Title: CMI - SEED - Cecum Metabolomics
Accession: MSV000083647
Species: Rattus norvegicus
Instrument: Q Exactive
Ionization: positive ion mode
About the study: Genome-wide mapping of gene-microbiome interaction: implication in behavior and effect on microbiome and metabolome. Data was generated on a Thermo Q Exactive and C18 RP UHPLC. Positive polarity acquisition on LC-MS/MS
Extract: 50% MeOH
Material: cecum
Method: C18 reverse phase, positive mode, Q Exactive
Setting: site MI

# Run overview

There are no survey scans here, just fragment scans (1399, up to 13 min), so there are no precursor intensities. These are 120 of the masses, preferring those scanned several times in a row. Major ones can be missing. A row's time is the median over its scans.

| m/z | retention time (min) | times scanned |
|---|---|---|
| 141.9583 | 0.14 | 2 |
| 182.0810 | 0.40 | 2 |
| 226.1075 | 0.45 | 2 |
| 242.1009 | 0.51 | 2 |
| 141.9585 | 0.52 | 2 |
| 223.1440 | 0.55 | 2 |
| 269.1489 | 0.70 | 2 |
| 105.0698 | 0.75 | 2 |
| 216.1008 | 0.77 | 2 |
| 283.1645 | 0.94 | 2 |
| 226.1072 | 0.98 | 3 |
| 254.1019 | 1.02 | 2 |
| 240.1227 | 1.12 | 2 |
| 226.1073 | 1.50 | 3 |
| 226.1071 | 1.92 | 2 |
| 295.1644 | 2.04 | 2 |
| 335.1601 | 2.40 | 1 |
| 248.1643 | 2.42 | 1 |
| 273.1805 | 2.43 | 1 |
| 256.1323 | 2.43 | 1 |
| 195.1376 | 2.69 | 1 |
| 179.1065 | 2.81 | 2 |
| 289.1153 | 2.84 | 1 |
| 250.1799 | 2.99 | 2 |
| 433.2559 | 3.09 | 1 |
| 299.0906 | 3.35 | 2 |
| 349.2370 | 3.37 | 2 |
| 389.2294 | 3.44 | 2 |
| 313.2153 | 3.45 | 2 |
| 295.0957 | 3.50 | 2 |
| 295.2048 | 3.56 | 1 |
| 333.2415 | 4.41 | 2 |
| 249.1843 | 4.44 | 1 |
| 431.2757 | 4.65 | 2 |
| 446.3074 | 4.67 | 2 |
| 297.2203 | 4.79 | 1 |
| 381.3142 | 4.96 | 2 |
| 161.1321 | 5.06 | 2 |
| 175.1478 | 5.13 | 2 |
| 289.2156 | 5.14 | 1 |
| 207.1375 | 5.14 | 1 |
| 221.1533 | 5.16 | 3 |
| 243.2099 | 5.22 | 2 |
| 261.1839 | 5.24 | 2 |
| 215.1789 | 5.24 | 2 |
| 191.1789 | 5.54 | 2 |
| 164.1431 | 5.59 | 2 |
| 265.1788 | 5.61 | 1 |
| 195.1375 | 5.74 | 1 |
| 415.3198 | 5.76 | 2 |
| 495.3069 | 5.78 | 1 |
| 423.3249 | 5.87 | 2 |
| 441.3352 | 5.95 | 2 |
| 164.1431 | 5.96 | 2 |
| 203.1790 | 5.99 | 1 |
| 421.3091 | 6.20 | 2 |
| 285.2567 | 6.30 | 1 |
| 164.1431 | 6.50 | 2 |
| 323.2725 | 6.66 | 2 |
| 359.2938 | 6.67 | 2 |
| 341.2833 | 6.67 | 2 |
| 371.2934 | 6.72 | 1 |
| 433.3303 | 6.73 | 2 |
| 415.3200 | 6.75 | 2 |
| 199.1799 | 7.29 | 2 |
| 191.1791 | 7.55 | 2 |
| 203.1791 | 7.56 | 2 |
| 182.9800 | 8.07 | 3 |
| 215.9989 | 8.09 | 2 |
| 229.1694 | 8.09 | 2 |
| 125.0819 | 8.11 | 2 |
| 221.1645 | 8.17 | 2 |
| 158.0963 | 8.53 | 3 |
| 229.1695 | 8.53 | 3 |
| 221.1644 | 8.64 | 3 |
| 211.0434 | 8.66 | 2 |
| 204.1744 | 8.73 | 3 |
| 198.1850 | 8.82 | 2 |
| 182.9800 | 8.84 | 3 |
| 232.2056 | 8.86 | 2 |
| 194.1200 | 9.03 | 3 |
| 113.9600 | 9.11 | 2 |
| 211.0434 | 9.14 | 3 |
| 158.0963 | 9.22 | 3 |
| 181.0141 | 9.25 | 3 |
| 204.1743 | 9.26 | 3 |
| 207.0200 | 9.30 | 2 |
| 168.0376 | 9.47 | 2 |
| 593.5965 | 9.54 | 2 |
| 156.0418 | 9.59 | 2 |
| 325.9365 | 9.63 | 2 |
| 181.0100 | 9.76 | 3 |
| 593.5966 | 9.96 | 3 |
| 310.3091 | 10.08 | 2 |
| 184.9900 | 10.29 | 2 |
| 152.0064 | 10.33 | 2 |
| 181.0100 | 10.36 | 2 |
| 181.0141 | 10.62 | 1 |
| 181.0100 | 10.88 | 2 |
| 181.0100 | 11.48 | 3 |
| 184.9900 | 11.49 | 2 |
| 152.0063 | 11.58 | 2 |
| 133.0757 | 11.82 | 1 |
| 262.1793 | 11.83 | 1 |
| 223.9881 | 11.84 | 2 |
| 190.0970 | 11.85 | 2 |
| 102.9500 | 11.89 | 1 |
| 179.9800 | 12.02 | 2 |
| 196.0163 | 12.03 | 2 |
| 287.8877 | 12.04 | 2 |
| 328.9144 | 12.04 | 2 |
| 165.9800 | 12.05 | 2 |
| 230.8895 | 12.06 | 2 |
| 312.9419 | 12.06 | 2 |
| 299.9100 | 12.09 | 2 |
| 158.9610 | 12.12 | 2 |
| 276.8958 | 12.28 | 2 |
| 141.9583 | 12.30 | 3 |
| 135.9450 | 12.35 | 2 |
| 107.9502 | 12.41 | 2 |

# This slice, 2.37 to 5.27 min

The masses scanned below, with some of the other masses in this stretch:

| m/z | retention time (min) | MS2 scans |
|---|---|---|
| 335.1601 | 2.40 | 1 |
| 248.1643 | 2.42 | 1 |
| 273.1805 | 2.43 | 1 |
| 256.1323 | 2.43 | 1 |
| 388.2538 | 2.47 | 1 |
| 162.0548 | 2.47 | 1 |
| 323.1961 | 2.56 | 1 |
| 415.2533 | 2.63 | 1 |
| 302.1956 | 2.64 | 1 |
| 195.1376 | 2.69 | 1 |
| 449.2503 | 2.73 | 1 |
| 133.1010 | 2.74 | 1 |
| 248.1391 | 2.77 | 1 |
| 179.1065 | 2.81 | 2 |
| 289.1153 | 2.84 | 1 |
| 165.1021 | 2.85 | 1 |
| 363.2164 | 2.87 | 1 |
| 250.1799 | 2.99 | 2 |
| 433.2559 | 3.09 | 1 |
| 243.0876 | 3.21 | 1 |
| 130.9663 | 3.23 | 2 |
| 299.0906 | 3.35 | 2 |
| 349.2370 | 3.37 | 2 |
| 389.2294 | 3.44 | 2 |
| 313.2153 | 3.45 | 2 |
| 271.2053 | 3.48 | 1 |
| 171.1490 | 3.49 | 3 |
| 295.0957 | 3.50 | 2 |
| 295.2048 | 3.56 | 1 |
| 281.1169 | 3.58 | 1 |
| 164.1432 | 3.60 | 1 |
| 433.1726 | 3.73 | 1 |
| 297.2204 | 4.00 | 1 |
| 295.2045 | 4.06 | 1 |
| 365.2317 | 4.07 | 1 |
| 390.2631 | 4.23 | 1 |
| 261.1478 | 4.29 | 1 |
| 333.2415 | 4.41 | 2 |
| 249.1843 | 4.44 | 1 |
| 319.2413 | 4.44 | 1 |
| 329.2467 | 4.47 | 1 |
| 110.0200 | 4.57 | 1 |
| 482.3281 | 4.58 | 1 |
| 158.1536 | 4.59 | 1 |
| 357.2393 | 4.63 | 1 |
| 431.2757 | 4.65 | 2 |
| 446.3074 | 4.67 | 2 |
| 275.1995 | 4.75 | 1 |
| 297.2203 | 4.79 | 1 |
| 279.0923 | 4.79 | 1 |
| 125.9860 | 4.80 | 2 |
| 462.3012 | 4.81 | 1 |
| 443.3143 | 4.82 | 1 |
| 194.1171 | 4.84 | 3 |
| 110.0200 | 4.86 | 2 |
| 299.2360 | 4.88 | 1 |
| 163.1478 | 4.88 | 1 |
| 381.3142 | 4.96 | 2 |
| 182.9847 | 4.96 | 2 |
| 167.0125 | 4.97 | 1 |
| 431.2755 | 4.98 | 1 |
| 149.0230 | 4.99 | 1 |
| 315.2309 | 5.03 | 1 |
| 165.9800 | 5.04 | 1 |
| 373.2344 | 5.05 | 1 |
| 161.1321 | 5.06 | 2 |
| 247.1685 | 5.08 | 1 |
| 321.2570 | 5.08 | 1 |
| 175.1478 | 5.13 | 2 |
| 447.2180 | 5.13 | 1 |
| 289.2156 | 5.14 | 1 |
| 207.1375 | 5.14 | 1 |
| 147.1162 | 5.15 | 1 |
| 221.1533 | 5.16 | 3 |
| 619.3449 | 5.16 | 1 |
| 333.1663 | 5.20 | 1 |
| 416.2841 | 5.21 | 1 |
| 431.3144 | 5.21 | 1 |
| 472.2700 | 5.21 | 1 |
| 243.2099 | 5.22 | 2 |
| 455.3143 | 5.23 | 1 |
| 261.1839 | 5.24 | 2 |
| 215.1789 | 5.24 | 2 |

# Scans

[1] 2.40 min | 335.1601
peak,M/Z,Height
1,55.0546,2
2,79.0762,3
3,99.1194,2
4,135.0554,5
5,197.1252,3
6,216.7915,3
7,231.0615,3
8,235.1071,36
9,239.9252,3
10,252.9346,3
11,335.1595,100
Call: Likely formula C17H22N2O5 ([M+H]+, ion C17H23N2O5+). This scan alone may not settle the call. (p = 0.76).
Annotated peaks: m/z 55.0546 C4H7+; m/z 135.0554 C7H7N2O+; m/z 235.1071 C12H15N2O3+; m/z 335.1595 C17H23N2O5+ precursor

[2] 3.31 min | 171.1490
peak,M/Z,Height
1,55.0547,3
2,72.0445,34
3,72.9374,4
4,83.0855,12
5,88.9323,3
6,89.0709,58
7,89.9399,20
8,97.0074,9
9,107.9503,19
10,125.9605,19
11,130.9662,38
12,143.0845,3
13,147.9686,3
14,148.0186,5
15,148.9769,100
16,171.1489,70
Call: Best ion formula, uncertain: C9H19N2O+. Much of the strong signal is not assigned to this ion.

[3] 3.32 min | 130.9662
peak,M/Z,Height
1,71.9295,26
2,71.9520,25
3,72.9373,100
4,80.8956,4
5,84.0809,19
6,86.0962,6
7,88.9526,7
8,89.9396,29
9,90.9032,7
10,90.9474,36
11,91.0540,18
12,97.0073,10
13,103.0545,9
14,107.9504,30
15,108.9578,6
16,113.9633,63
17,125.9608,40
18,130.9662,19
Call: Likely inorganic or metal-containing ion. (p = 0.80)

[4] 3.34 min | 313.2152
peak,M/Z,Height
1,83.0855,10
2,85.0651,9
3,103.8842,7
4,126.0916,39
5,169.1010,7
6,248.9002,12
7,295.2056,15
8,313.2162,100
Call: Ion formula C21H29O2+; adduct and structure open. This scan alone may not settle the call.

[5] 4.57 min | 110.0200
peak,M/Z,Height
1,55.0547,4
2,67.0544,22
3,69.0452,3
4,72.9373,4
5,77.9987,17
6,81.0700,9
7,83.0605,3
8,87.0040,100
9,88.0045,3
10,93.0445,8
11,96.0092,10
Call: No confident formula. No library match.

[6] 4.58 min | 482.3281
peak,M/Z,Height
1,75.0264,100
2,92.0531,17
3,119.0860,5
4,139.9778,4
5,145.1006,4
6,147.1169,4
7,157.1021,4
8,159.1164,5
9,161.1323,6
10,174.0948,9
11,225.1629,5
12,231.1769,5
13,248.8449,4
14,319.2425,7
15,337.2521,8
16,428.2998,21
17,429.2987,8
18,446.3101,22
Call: [M+H]+ of C27H47NO4S; best candidate, uncertain: CSCCNC(=O)CCC(C)C1CCC2C3C(O)C(O)C4CC(O)CCC4(C)C3CCC12C. (p = 0.55). Likely class: Steroids and steroid derivatives.
Annotated peaks: m/z 75.0264 C3H7S+; m/z 92.0531 C3H10NS+; m/z 119.0860 C9H11+; m/z 145.1006 C11H13+; m/z 147.1169 C11H15+; m/z 159.1164 C12H15+; m/z 161.1323 C12H17+; m/z 174.0948 C8H16NOS+; m/z 225.1629 C17H21+; m/z 231.1769 C13H27OS+; m/z 319.2425 C24H31+; m/z 337.2521 C24H33O+
Candidates for C27H47NO4S [M+H]+, with the chance of each: CSCCNC(=O)CCC(C)C1CCC2C3C(O)C(O)C4CC(O)CCC4(C)C3CCC12C 0.55; CSCCNC(=O)CCC(C)C1CCC2C3C(O)CC4CC(O)CCC4(C)C3CC(O)C12C 0.17; something else 0.28

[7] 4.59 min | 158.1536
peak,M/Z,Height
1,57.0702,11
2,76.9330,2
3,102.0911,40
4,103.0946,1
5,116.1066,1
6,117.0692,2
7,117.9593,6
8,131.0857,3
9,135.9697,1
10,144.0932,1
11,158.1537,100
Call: Likely formula C9H19NO ([M+H]+, ion C9H20NO+). This scan alone may not settle the call. (p = 0.93).
Annotated peaks: m/z 57.0702 C4H9+; m/z 102.0911 C5H12NO+; m/z 158.1537 C9H20NO+ precursor

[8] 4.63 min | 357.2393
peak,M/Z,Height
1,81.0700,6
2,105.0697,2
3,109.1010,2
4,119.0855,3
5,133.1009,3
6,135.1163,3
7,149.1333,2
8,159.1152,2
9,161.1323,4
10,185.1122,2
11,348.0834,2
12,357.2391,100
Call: Best ion formula, uncertain: C21H34NaO3+. Another ion of the same compound would help confirm this. (p = 0.86).
Annotated peaks: m/z 81.0700 C6H9+; m/z 105.0697 C8H9+; m/z 109.1010 C8H13+; m/z 119.0855 C9H11+; m/z 133.1009 C10H13+; m/z 135.1163 C10H15+; m/z 161.1323 C12H17+; m/z 357.2391 C21H34NaO3+ precursor

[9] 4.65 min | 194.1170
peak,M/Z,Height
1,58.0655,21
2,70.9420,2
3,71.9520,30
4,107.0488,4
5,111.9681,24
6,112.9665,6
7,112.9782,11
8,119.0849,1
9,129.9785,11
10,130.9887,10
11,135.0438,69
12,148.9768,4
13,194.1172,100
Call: Likely formula C11H16NO2 ([M]+, ion C11H16NO2+). (p = 0.81).
Annotated peaks: m/z 58.0655 C3H8N+; m/z 107.0488 C7H7O+; m/z 135.0438 C8H7O2+; m/z 194.1172 C11H16NO2+ precursor
Candidates for C11H16NO2 [M]+, with the chance of each: (4-carboxyphenyl)methyl-trimethylazanium, C[N+](C)(C)Cc1ccc(C(=O)O)cc1 0.48; (3-carboxyphenyl)methyl-trimethylazanium, C[N+](C)(C)Cc1cccc(C(=O)O)c1 0.03; something else 0.49

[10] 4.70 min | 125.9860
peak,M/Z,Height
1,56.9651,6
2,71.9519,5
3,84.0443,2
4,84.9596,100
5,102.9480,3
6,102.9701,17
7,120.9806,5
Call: Likely calcium adduct ion: CaC3H4NO2+. (p = 0.65)

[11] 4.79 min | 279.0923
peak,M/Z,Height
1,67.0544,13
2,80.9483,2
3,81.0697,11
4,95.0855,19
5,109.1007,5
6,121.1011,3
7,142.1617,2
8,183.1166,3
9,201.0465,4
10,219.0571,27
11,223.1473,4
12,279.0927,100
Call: Ion formula C18H16OP+; adduct and structure open.

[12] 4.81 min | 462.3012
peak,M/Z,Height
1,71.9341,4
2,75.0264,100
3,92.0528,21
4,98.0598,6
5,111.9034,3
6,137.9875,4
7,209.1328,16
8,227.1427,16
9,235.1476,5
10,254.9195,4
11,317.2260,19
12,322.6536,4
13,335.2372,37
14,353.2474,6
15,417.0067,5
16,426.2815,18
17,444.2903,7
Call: [M+H-H2O]+ of C27H45NO4S; best candidate, uncertain: CSCCNC(=O)CCC(C)C1CCC2C3C(=O)CC4CC(O)CCC4(C)C3CC(O)C12C. (p = 0.58).
Annotated peaks: m/z 75.0264 C3H7S+; m/z 92.0528 C3H10NS+; m/z 98.0598 C5H8NO+; m/z 209.1328 C16H17+; m/z 227.1427 C16H19O+; m/z 235.1476 C18H19+; m/z 317.2260 C24H29+; m/z 335.2372 C24H31O+; m/z 353.2474 C24H33O2+; m/z 426.2815 C27H40NOS+
Candidates for C27H45NO4S [M+H-H2O]+, with the chance of each: CSCCNC(=O)CCC(C)C1CCC2C3C(=O)CC4CC(O)CCC4(C)C3CC(O)C12C 0.58; something else 0.42

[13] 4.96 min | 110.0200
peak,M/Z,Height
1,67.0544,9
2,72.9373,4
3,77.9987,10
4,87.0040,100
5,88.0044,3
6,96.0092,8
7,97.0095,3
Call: Likely inorganic or metal-containing ion. This scan alone may not settle the call. (p = 0.90)

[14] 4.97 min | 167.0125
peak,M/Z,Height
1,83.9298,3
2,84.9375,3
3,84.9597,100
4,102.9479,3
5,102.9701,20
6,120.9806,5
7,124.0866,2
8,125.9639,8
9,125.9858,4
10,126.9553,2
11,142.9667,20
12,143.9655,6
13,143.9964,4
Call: Likely inorganic or metal-containing ion. (p = 0.80)

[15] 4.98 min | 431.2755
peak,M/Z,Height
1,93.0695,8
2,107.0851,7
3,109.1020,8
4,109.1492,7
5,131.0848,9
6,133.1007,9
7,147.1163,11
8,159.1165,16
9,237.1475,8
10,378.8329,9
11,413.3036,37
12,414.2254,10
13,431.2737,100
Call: Ion formula C24H40NaO5+; adduct and structure open. This scan alone may not settle the call.

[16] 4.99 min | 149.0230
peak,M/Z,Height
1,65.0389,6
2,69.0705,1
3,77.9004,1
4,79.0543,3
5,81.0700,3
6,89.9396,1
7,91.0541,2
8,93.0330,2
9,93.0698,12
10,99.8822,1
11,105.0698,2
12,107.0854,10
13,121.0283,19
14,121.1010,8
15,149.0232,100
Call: Ion formula C8H5O3+; adduct and structure open.

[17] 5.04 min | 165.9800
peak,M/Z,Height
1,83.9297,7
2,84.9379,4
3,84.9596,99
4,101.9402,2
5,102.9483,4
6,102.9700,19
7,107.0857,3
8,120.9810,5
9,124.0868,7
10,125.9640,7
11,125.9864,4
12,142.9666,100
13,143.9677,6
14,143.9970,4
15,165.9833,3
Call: Likely inorganic or metal-containing ion. (p = 0.80)

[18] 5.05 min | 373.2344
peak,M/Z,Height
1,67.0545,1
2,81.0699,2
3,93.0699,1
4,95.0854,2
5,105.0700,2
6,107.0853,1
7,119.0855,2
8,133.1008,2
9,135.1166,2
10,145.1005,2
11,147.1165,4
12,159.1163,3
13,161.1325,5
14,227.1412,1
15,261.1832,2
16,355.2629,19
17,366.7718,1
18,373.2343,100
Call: Best ion formula, uncertain: C21H34NaO4+. (p = 0.50).
Annotated peaks: m/z 67.0545 C5H7+; m/z 81.0699 C6H9+; m/z 93.0699 C7H9+; m/z 95.0854 C7H11+; m/z 105.0700 C8H9+; m/z 107.0853 C8H11+; m/z 119.0855 C9H11+; m/z 133.1008 C10H13+; m/z 135.1166 C10H15+; m/z 145.1005 C11H13+; m/z 147.1165 C11H15+; m/z 159.1163 C12H15+; m/z 161.1325 C12H17+; m/z 227.1412 C14H20NaO+; m/z 373.2343 C21H34NaO4+ precursor
Candidates for C21H34O4 [M+Na]+, with the chance of each: Tetrahydrocorticosterone, CC12CC(O)C3C(CCC4CC(O)CCC43C)C1CCC2C(=O)CO 0.38; something else 0.62

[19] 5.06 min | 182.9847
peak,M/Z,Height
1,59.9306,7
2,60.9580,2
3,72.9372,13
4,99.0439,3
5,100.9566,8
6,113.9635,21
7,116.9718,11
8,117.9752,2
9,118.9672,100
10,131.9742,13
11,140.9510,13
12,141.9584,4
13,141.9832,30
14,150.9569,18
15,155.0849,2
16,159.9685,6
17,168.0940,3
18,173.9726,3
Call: Likely inorganic or metal-containing ion. (p = 0.80)

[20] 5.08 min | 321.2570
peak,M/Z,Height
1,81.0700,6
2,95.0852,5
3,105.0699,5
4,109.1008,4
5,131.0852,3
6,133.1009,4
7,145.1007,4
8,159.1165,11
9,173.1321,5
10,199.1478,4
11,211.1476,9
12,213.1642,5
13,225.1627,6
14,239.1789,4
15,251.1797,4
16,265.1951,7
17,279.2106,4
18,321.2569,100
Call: Best ion formula, uncertain: C24H33+. This scan alone may not settle the call. (p = 0.85).
Annotated peaks: m/z 81.0700 C6H9+; m/z 95.0852 C7H11+; m/z 105.0699 C8H9+; m/z 109.1008 C8H13+; m/z 131.0852 C10H11+; m/z 133.1009 C10H13+; m/z 145.1007 C11H13+; m/z 159.1165 C12H15+; m/z 173.1321 C13H17+; m/z 199.1478 C15H19+; m/z 211.1476 C16H19+; m/z 213.1642 C16H21+; m/z 225.1627 C17H21+; m/z 239.1789 C18H23+; m/z 251.1797 C19H23+; m/z 265.1951 C20H25+; m/z 279.2106 C21H27+; m/z 321.2569 C24H33+ precursor
Candidates for C24H36O2 [M+H-2H2O]+, with the chance of each: CC12CCC(O)CC1=CC(O)C1C2CCC2(C)C(C3=CCCC3)CCC12 0.26; CC#CC(C)(O)C1CCC2C3CC=C4CC(O)CCC4(C)C3CCC21C 0.05; CC12CCC(C3=CCCC3)CC1=CC(O)C1C2CCC2(C)C(O)CCC12 0.05; C=CCC1(O)CC2C3CC=C4CC(O)CCC4(C)C3CCC2(C)C1=CC 0.03; something else 0.61

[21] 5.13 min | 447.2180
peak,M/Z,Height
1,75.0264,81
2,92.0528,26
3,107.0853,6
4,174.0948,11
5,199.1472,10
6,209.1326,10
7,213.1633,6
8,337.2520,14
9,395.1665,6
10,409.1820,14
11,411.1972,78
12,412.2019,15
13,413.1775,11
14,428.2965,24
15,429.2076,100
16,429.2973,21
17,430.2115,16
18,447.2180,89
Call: Precursor loses H2O to 429.2076, 2 H2O to 411.1972. Low-mass fragments fit 107.0853 C8H11+. Tentative formulas, best first: C25H35O5S+ 0.10. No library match.

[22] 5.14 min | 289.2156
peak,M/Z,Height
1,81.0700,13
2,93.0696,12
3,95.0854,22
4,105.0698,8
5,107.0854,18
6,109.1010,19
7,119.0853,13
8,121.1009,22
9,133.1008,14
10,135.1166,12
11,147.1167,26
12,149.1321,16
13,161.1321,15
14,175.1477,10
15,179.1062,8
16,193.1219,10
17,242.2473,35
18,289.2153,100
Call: Ion formula C19H29O2+; adduct and structure open. (p = 1.00).
Annotated peaks: m/z 81.0700 C6H9+; m/z 93.0696 C7H9+; m/z 95.0854 C7H11+; m/z 105.0698 C8H9+; m/z 107.0854 C8H11+; m/z 109.1010 C8H13+; m/z 119.0853 C9H11+; m/z 121.1009 C9H13+; m/z 133.1008 C10H13+; m/z 135.1166 C10H15+; m/z 147.1167 C11H15+; m/z 149.1321 C11H17+; m/z 161.1321 C12H17+; m/z 175.1477 C13H19+; m/z 179.1062 C11H15O2+; m/z 193.1219 C12H17O2+; m/z 289.2153 C19H29O2+ precursor

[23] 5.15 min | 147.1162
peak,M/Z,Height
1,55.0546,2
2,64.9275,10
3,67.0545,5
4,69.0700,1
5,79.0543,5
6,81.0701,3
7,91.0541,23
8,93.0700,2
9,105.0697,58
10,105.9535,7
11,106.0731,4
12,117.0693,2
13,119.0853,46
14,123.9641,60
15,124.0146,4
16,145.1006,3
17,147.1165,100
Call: Best ion formula, uncertain: C11H15+. (p = 0.89).
Annotated peaks: m/z 67.0545 C5H7+; m/z 79.0543 C6H7+; m/z 81.0701 C6H9+; m/z 91.0541 C7H7+; m/z 105.0697 C8H9+; m/z 119.0853 C9H11+; m/z 147.1165 C11H15+ precursor

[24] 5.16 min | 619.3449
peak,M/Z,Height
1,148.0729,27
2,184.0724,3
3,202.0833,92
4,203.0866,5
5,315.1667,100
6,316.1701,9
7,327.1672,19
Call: [M+Na]+ of C33H48N4O6, probably Stercobilinogen, CCC1C(=O)NC(Cc2[nH]c(Cc3[nH]c(CC4NC(=O)C(C)C4CC)c(C)c3CCC(=O)O)c(CCC(=O)O)c2C)C1C. (p = 0.77).
Annotated peaks: m/z 148.0729 C7H11NNaO+; m/z 202.0833 C10H13NNaO2+; m/z 327.1672 C17H24N2NaO3+
Candidates for C33H48N4O6 [M+Na]+, with the chance of each: Stercobilinogen, CCC1C(=O)NC(Cc2[nH]c(Cc3[nH]c(CC4NC(=O)C(C)C4CC)c(C)c3CCC(=O)O)c(CCC(=O)O)c2C)C1C 0.77; something else 0.23

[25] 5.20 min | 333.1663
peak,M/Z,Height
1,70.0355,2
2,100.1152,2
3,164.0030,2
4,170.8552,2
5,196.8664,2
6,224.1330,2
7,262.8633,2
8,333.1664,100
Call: Best ion formula, uncertain: C17H26NaO5+. This scan alone may not settle the call.

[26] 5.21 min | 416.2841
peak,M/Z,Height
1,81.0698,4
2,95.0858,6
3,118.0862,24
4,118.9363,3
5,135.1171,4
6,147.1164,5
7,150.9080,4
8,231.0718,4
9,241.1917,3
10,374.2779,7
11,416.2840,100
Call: Best ion formula, uncertain: C24H40NaO4+. The selected precursor is its M+1 isotope peak.

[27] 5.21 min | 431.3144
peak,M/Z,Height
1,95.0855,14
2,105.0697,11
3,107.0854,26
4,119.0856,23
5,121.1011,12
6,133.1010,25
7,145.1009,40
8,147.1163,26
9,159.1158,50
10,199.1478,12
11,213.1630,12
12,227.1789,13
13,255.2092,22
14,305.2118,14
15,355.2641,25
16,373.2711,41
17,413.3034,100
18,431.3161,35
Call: Likely formula C27H46O6 ([M+H-2H2O]+, ion C27H43O4+). (p = 0.72).
Annotated peaks: m/z 95.0855 C7H11+; m/z 105.0697 C8H9+; m/z 107.0854 C8H11+; m/z 119.0856 C9H11+; m/z 121.1011 C9H13+; m/z 133.1010 C10H13+; m/z 145.1009 C11H13+; m/z 147.1163 C11H15+; m/z 159.1158 C12H15+; m/z 199.1478 C15H19+; m/z 213.1630 C16H21+; m/z 227.1789 C17H23+; m/z 305.2118 C19H29O3+; m/z 413.3034 C27H41O3+; m/z 431.3161 C27H43O4+ precursor
Candidates, with the chance of each: CC(CCCC(C)(O)C(=O)O)C1CCC2C3C(O)CC4CC(O)CCC4(C)C3CC(O)C12C as [M+H-2H2O]+ 0.12; CC(=CCCC(C)C1CCC2C3C(O)CC4CC(O)CCC4(C)C3CC(O)C12C)C(=O)O as [M+H-H2O]+ 0.04; CC(CCC(O)C(C)C(=O)O)C1CCC2C3C(O)CC4CC(O)CCC4(C)C3CC(O)C12C as [M+H-2H2O]+ 0.03; something else 0.81

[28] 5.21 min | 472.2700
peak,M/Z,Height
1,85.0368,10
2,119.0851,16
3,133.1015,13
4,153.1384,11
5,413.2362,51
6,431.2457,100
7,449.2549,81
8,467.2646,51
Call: Best ion formula, uncertain: C24H42NO6S+. This scan alone may not settle the call. (p = 0.54).
Annotated peaks: m/z 119.0851 C9H11+; m/z 133.1015 C10H13+; m/z 413.2362 C22H37O5S+; m/z 431.2457 C22H39O6S+

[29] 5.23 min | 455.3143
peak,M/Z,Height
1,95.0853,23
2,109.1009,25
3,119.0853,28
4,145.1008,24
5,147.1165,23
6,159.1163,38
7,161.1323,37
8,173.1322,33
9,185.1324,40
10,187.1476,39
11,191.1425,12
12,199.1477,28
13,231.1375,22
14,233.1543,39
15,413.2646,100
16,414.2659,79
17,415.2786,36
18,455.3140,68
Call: Ion formula C29H43O4+; adduct and structure open. This scan alone may not settle the call. (p = 0.98).
Annotated peaks: m/z 95.0853 C7H11+; m/z 109.1009 C8H13+; m/z 119.0853 C9H11+; m/z 145.1008 C11H13+; m/z 147.1165 C11H15+; m/z 159.1163 C12H15+; m/z 161.1323 C12H17+; m/z 173.1322 C13H17+; m/z 185.1324 C14H17+; m/z 187.1476 C14H19+; m/z 191.1425 C13H19O+; m/z 199.1477 C15H19+; m/z 231.1375 C15H19O2+; m/z 455.3140 C29H43O4+ precursor

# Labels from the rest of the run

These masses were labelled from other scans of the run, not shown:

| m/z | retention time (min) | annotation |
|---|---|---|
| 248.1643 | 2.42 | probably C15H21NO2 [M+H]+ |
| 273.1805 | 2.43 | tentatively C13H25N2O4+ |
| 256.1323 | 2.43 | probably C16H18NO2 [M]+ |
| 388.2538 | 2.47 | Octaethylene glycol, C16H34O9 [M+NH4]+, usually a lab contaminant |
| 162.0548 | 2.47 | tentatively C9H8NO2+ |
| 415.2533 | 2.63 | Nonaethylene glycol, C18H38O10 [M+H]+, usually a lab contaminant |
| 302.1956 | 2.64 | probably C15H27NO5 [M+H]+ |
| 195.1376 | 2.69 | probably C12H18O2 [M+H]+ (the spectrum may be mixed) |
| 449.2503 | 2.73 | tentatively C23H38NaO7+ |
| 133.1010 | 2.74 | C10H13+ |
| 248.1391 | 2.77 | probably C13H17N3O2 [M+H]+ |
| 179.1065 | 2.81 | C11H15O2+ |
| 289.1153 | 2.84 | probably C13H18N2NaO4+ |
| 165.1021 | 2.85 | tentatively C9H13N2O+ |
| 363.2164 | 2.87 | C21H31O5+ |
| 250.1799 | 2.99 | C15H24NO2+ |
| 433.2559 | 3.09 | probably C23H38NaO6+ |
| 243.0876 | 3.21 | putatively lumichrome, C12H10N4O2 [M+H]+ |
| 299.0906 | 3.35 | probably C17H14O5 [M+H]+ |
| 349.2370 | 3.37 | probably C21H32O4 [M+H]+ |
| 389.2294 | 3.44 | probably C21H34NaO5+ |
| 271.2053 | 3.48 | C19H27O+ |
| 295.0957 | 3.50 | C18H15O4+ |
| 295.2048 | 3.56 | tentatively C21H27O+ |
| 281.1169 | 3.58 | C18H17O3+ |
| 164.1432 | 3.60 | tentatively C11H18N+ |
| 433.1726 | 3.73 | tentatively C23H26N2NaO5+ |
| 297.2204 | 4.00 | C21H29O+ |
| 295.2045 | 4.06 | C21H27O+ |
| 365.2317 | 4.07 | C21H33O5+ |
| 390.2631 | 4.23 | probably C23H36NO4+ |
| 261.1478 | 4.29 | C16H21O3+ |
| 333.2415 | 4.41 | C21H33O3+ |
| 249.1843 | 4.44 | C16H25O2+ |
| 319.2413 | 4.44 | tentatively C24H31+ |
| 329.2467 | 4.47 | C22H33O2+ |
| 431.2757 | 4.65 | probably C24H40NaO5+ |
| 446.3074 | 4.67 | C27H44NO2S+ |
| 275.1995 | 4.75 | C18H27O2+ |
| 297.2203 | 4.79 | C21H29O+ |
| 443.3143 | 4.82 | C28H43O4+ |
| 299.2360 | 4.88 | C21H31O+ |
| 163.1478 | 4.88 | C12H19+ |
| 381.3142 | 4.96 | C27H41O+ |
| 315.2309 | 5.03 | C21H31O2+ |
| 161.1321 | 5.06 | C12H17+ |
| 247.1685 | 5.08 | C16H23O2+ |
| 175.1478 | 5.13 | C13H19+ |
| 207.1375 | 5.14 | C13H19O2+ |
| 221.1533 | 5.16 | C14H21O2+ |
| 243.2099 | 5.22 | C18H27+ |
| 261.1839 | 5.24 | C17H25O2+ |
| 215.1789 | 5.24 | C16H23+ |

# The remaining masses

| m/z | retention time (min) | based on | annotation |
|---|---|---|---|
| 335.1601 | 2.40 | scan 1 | probably C17H22N2O5 [M+H]+ |
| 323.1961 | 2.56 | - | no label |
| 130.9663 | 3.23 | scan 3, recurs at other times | probably an inorganic or metal-containing ion (perhaps background, or a peak's tail) |
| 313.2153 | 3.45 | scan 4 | probably C21H29O2+ |
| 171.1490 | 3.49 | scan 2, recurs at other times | tentatively C9H19N2O+ (the spectrum may be mixed) (perhaps background, or a peak's tail) |
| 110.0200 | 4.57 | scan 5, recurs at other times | no label (perhaps background, or a peak's tail) |
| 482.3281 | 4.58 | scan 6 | tentatively CSCCNC(=O)CCC(C)C1CCC2C3C(O)C(O)C4CC(O)CCC4(C)C3CCC12C, C27H47NO4S [M+H]+ |
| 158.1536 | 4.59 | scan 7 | probably C9H19NO [M+H]+ |
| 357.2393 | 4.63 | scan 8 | tentatively C21H34NaO3+ |
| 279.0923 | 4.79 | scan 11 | probably C18H16OP+ |
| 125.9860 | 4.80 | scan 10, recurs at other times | probably a calcium adduct ion (perhaps background, or a peak's tail) |
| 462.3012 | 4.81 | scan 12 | tentatively CSCCNC(=O)CCC(C)C1CCC2C3C(=O)CC4CC(O)CCC4(C)C3CC(O)C12C, C27H45NO4S [M+H-H2O]+ |
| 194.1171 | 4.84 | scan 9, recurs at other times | probably C11H16NO2 [M]+ (perhaps background, or a peak's tail) |
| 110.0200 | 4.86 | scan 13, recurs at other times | probably an inorganic or metal-containing ion (perhaps background, or a peak's tail) |
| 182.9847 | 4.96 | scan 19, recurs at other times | probably an inorganic or metal-containing ion (perhaps background, or a peak's tail) |
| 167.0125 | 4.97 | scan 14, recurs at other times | probably an inorganic or metal-containing ion (perhaps background, or a peak's tail) |
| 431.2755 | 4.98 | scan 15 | probably C24H40NaO5+ |
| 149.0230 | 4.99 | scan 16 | probably C8H5O3+ |
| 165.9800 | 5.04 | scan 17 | probably an inorganic or metal-containing ion |
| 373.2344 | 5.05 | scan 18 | tentatively C21H34NaO4+ |
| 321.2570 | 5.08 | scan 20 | tentatively C24H33+ |
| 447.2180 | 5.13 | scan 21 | no label |
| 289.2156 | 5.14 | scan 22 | C19H29O2+ |
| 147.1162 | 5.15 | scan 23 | tentatively C11H15+ |
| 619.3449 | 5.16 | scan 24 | likely Stercobilinogen, C33H48N4O6 [M+Na]+ |
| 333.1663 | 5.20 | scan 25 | tentatively C17H26NaO5+ |
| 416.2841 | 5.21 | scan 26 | perhaps an isotope peak of C24H40NaO4+ |
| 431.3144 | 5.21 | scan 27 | probably C27H46O6 [M+H-2H2O]+ |
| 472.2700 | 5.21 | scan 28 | tentatively C24H42NO6S+ |
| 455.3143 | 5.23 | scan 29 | probably C29H43O4+ |